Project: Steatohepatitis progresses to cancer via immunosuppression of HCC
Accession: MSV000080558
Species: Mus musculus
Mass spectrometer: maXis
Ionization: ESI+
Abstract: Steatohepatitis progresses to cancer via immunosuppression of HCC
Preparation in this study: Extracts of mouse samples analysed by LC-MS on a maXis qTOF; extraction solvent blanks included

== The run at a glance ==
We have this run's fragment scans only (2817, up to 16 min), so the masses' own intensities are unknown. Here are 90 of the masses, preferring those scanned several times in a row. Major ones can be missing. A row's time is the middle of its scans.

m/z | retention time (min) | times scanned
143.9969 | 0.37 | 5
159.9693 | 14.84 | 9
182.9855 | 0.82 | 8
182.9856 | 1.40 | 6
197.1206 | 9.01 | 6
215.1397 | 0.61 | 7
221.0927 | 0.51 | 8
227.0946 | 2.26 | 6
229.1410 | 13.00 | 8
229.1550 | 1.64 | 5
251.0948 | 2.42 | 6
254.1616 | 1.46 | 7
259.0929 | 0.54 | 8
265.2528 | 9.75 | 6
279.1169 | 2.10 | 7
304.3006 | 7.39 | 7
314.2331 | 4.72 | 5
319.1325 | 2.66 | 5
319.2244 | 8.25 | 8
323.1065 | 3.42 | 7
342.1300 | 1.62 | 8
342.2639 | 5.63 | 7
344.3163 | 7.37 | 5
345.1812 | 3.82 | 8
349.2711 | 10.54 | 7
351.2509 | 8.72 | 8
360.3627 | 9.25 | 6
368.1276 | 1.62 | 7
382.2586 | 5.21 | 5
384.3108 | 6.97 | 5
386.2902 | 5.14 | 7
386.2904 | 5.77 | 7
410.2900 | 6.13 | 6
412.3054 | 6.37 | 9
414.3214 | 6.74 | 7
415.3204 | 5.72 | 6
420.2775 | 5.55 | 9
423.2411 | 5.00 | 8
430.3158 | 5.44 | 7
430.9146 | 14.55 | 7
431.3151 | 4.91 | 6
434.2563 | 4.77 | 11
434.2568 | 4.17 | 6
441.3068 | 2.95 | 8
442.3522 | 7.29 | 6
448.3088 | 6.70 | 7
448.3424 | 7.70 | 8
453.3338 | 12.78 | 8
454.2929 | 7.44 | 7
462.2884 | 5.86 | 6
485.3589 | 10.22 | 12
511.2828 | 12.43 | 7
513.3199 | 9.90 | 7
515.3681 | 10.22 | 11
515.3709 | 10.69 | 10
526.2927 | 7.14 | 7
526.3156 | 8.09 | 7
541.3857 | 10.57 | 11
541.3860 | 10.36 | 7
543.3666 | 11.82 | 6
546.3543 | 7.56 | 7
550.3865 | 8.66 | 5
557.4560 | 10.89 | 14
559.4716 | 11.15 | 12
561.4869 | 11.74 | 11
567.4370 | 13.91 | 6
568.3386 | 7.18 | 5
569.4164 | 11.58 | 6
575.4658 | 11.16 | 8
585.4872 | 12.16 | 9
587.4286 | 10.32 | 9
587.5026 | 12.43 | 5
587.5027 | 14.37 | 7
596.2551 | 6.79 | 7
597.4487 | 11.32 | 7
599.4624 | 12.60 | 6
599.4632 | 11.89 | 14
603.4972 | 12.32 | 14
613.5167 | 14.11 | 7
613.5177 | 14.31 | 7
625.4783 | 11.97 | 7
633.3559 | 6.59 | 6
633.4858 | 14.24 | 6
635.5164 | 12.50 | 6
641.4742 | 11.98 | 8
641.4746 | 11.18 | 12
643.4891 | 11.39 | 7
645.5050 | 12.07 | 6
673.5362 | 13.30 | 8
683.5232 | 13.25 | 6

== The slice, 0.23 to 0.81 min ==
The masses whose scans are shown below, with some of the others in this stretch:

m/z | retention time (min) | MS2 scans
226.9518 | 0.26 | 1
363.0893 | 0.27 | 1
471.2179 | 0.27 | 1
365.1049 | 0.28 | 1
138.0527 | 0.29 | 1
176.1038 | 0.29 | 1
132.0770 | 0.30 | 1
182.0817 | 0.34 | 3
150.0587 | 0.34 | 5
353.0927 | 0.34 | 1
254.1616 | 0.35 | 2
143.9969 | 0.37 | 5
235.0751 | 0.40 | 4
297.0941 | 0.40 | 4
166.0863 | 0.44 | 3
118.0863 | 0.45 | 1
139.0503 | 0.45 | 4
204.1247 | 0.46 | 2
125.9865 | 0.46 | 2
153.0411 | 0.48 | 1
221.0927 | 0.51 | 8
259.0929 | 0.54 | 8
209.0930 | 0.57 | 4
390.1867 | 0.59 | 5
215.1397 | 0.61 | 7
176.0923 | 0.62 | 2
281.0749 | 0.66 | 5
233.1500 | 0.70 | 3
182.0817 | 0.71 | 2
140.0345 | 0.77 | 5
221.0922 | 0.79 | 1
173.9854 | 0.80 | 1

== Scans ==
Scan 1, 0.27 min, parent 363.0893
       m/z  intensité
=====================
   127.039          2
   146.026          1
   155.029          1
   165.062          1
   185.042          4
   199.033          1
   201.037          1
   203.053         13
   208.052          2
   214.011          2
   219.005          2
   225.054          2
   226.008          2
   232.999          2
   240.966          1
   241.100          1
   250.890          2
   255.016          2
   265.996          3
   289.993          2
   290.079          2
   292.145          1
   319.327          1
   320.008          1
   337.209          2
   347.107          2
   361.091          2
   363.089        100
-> Ion formula probably C12H20NaO11+.

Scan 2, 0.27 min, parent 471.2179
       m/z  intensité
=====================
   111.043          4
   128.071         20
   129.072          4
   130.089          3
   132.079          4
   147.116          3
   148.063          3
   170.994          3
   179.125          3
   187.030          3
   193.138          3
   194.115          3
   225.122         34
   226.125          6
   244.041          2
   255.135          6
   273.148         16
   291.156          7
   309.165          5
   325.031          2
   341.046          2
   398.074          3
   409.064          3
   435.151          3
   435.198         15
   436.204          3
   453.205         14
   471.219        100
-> Ion formula C18H35N2O12+; adduct and structure open. Estimated probability 0.99.
Annotated peaks: m/z 471.219 precursor; m/z 435.198 C18H31N2O10+ loss of 2 H2O; m/z 309.165 C12H25N2O7+; m/z 291.156 C12H23N2O6+; m/z 273.148 C17H21O3+; m/z 255.135 C12H19N2O4+; m/z 128.071 C6H10NO2+; m/z 111.043 C6H7O2+

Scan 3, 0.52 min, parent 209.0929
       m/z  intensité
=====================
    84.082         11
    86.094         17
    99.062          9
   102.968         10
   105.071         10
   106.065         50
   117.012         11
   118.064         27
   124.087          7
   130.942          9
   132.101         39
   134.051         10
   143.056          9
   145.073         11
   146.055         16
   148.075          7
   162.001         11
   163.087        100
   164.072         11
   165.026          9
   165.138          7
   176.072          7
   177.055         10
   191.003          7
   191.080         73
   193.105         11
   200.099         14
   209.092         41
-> Ion C10H13N2O3+, likely [M+H]+ of C10H12N2O3; structure open. This scan alone may not settle the call. Estimated probability 0.76.
Annotated peaks: m/z 209.092 precursor; m/z 191.080 C10H11N2O2+ loss of H2O; m/z 163.087 C9H11N2O+ loss of CH2O2; m/z 148.075 C9H10NO+ loss of CH3NO2; m/z 106.065 C7H8N+

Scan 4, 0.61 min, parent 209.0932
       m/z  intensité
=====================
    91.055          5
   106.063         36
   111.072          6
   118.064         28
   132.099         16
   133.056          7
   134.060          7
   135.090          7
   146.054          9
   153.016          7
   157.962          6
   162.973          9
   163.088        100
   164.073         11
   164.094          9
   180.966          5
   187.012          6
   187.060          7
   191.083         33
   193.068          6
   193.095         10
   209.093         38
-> Ion formula probably C10H13N2O3+. This scan alone may not settle the call.

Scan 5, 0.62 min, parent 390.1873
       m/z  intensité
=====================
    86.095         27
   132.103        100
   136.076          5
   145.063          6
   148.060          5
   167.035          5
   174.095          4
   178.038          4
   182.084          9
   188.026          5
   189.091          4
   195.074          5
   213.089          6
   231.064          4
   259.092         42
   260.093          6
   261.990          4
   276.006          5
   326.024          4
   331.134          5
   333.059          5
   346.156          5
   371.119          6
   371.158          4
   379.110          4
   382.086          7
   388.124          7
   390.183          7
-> Ion formula C16H28N3O8+; adduct and structure open. This scan alone may not settle the call.

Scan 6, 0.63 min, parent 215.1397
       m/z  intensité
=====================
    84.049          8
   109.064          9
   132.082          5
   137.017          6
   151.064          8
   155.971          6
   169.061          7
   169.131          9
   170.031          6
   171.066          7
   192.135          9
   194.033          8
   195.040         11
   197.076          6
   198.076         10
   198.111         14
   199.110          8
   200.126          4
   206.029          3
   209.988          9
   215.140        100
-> Ion formula probably C10H19N2O3+. This scan alone may not settle the call.

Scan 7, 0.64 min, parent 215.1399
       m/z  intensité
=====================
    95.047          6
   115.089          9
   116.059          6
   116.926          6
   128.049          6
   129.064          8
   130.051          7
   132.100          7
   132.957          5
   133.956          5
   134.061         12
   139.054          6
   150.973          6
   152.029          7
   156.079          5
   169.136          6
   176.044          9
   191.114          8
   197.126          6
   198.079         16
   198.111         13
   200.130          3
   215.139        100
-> Ion formula C10H19N2O3+; adduct and structure open. This scan alone may not settle the call.

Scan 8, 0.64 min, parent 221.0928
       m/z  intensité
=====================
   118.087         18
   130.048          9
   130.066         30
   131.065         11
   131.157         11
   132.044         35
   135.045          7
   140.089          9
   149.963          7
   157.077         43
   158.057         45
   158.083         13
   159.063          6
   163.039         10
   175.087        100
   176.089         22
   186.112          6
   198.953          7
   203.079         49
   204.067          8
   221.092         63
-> Ion formula C11H13N2O3+; adduct and structure open. This scan alone may not settle the call.

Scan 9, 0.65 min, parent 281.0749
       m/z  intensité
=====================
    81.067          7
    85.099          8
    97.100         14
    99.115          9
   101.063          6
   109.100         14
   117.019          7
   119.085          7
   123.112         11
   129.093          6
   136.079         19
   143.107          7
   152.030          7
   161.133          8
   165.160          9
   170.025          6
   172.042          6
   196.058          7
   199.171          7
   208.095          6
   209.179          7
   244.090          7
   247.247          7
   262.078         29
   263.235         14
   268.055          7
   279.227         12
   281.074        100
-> Ion formula probably C10H14N2NaO6+. Another ion of the same compound would help confirm this.

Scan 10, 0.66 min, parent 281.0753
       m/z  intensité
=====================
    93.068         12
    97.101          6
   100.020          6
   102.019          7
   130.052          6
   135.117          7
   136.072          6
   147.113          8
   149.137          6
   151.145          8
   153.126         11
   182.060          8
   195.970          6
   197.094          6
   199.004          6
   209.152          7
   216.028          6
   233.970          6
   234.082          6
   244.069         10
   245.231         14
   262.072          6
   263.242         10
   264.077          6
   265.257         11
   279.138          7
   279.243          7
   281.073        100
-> Ion formula C10H14N2NaO6+; adduct and structure open. Another ion of the same compound would help confirm this.

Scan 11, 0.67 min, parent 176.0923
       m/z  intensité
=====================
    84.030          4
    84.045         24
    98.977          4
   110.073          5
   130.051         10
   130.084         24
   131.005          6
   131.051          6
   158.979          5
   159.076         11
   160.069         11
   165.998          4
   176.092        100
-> [M+H]+ of C7H13NO4, probably Poly(gamma-ethyl L-glutamate), CCOC(=O)CCC(N)C(=O)O.

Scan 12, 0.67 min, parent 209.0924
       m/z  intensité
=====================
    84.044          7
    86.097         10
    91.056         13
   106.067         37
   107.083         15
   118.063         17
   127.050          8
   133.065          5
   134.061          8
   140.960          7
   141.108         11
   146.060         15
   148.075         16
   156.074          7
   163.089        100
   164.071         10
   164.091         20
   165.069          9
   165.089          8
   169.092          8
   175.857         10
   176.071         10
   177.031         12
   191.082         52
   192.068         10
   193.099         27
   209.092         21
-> Ion C10H13N2O3+, likely [M+H]+ of C10H12N2O3; structure open.

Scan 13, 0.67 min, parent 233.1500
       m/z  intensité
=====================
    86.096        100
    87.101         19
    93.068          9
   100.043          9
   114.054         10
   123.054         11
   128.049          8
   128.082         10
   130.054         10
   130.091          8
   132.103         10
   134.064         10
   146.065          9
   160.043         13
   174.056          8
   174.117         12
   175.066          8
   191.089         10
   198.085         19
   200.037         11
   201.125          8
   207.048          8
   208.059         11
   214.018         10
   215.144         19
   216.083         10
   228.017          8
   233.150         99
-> Ion formula probably C10H21N2O4+.

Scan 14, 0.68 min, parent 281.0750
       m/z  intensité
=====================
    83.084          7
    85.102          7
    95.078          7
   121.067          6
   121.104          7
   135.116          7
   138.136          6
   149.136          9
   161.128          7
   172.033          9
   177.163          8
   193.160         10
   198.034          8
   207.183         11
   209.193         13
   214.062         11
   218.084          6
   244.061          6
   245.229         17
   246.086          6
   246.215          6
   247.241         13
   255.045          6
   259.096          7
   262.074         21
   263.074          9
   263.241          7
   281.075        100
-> Ion formula C10H14N2NaO6+; adduct and structure open. Another ion of the same compound would help confirm this.

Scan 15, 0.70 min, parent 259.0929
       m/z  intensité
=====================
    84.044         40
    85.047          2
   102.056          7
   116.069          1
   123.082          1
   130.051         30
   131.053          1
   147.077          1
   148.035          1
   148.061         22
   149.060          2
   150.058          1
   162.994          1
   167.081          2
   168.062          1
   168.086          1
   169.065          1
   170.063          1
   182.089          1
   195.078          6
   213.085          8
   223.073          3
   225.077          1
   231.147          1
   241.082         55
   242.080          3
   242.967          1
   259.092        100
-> Ion formula C10H15N2O6+; adduct and structure open. This scan alone may not settle the call. Estimated probability 0.98.
Annotated peaks: m/z 259.092 precursor; m/z 241.082 C10H13N2O5+ loss of H2O; m/z 130.051 C5H8NO3+; m/z 84.044 C4H6NO+

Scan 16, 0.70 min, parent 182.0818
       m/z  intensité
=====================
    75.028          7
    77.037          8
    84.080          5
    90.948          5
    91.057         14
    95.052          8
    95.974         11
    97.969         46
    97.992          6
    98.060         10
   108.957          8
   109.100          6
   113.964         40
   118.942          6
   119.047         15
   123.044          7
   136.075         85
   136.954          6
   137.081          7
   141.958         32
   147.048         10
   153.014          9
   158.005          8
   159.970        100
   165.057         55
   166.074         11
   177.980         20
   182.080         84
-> Ion formula C9H12NO3+; adduct and structure open. This scan alone may not settle the call. Much of the strong signal is not assigned to this ion.

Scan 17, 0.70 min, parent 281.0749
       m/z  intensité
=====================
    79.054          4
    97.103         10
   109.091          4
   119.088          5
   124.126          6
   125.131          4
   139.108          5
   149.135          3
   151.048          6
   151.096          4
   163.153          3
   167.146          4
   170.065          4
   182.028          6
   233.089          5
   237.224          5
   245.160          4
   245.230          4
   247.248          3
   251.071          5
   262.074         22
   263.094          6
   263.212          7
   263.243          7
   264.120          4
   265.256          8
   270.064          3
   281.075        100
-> Ion formula C10H14N2NaO6+; adduct and structure open. Another ion of the same compound would help confirm this.

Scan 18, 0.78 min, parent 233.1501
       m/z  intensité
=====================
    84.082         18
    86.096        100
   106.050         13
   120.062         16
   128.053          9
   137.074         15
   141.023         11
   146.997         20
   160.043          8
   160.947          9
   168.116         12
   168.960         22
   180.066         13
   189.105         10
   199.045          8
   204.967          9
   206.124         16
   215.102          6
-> Ion formula probably C10H21N2O4+.

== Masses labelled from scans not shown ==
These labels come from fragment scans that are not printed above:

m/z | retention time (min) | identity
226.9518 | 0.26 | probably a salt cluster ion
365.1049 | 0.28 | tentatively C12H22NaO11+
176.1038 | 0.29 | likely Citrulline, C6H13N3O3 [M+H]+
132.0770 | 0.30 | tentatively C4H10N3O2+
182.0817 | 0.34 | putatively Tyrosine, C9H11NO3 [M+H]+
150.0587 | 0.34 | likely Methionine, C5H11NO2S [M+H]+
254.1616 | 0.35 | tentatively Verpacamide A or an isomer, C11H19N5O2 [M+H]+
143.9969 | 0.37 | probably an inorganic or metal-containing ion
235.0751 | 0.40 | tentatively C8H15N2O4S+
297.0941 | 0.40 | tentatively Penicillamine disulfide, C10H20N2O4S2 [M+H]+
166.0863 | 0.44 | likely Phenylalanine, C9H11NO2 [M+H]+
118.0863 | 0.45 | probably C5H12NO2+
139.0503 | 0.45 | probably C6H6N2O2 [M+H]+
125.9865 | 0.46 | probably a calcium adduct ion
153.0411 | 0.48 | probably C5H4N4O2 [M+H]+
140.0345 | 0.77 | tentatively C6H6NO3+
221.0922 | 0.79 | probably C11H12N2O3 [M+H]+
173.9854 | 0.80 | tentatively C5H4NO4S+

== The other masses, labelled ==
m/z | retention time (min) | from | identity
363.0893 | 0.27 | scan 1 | tentatively C12H20NaO11+
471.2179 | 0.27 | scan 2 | C18H35N2O12+
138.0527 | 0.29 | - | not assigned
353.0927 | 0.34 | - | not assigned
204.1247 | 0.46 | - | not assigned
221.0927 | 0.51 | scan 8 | probably C11H13N2O3+
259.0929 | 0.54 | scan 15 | probably C10H15N2O6+
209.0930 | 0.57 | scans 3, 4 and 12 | probably C10H12N2O3 [M+H]+
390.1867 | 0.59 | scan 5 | probably C16H28N3O8+
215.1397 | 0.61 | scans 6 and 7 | tentatively C10H19N2O3+
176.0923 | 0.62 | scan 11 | likely Poly(gamma-ethyl L-glutamate), C7H13NO4 [M+H]+
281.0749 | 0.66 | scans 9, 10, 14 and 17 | tentatively C10H14N2NaO6+
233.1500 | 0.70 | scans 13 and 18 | tentatively C10H21N2O4+
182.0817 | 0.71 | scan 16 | probably C9H12NO3+ (the spectrum may be mixed)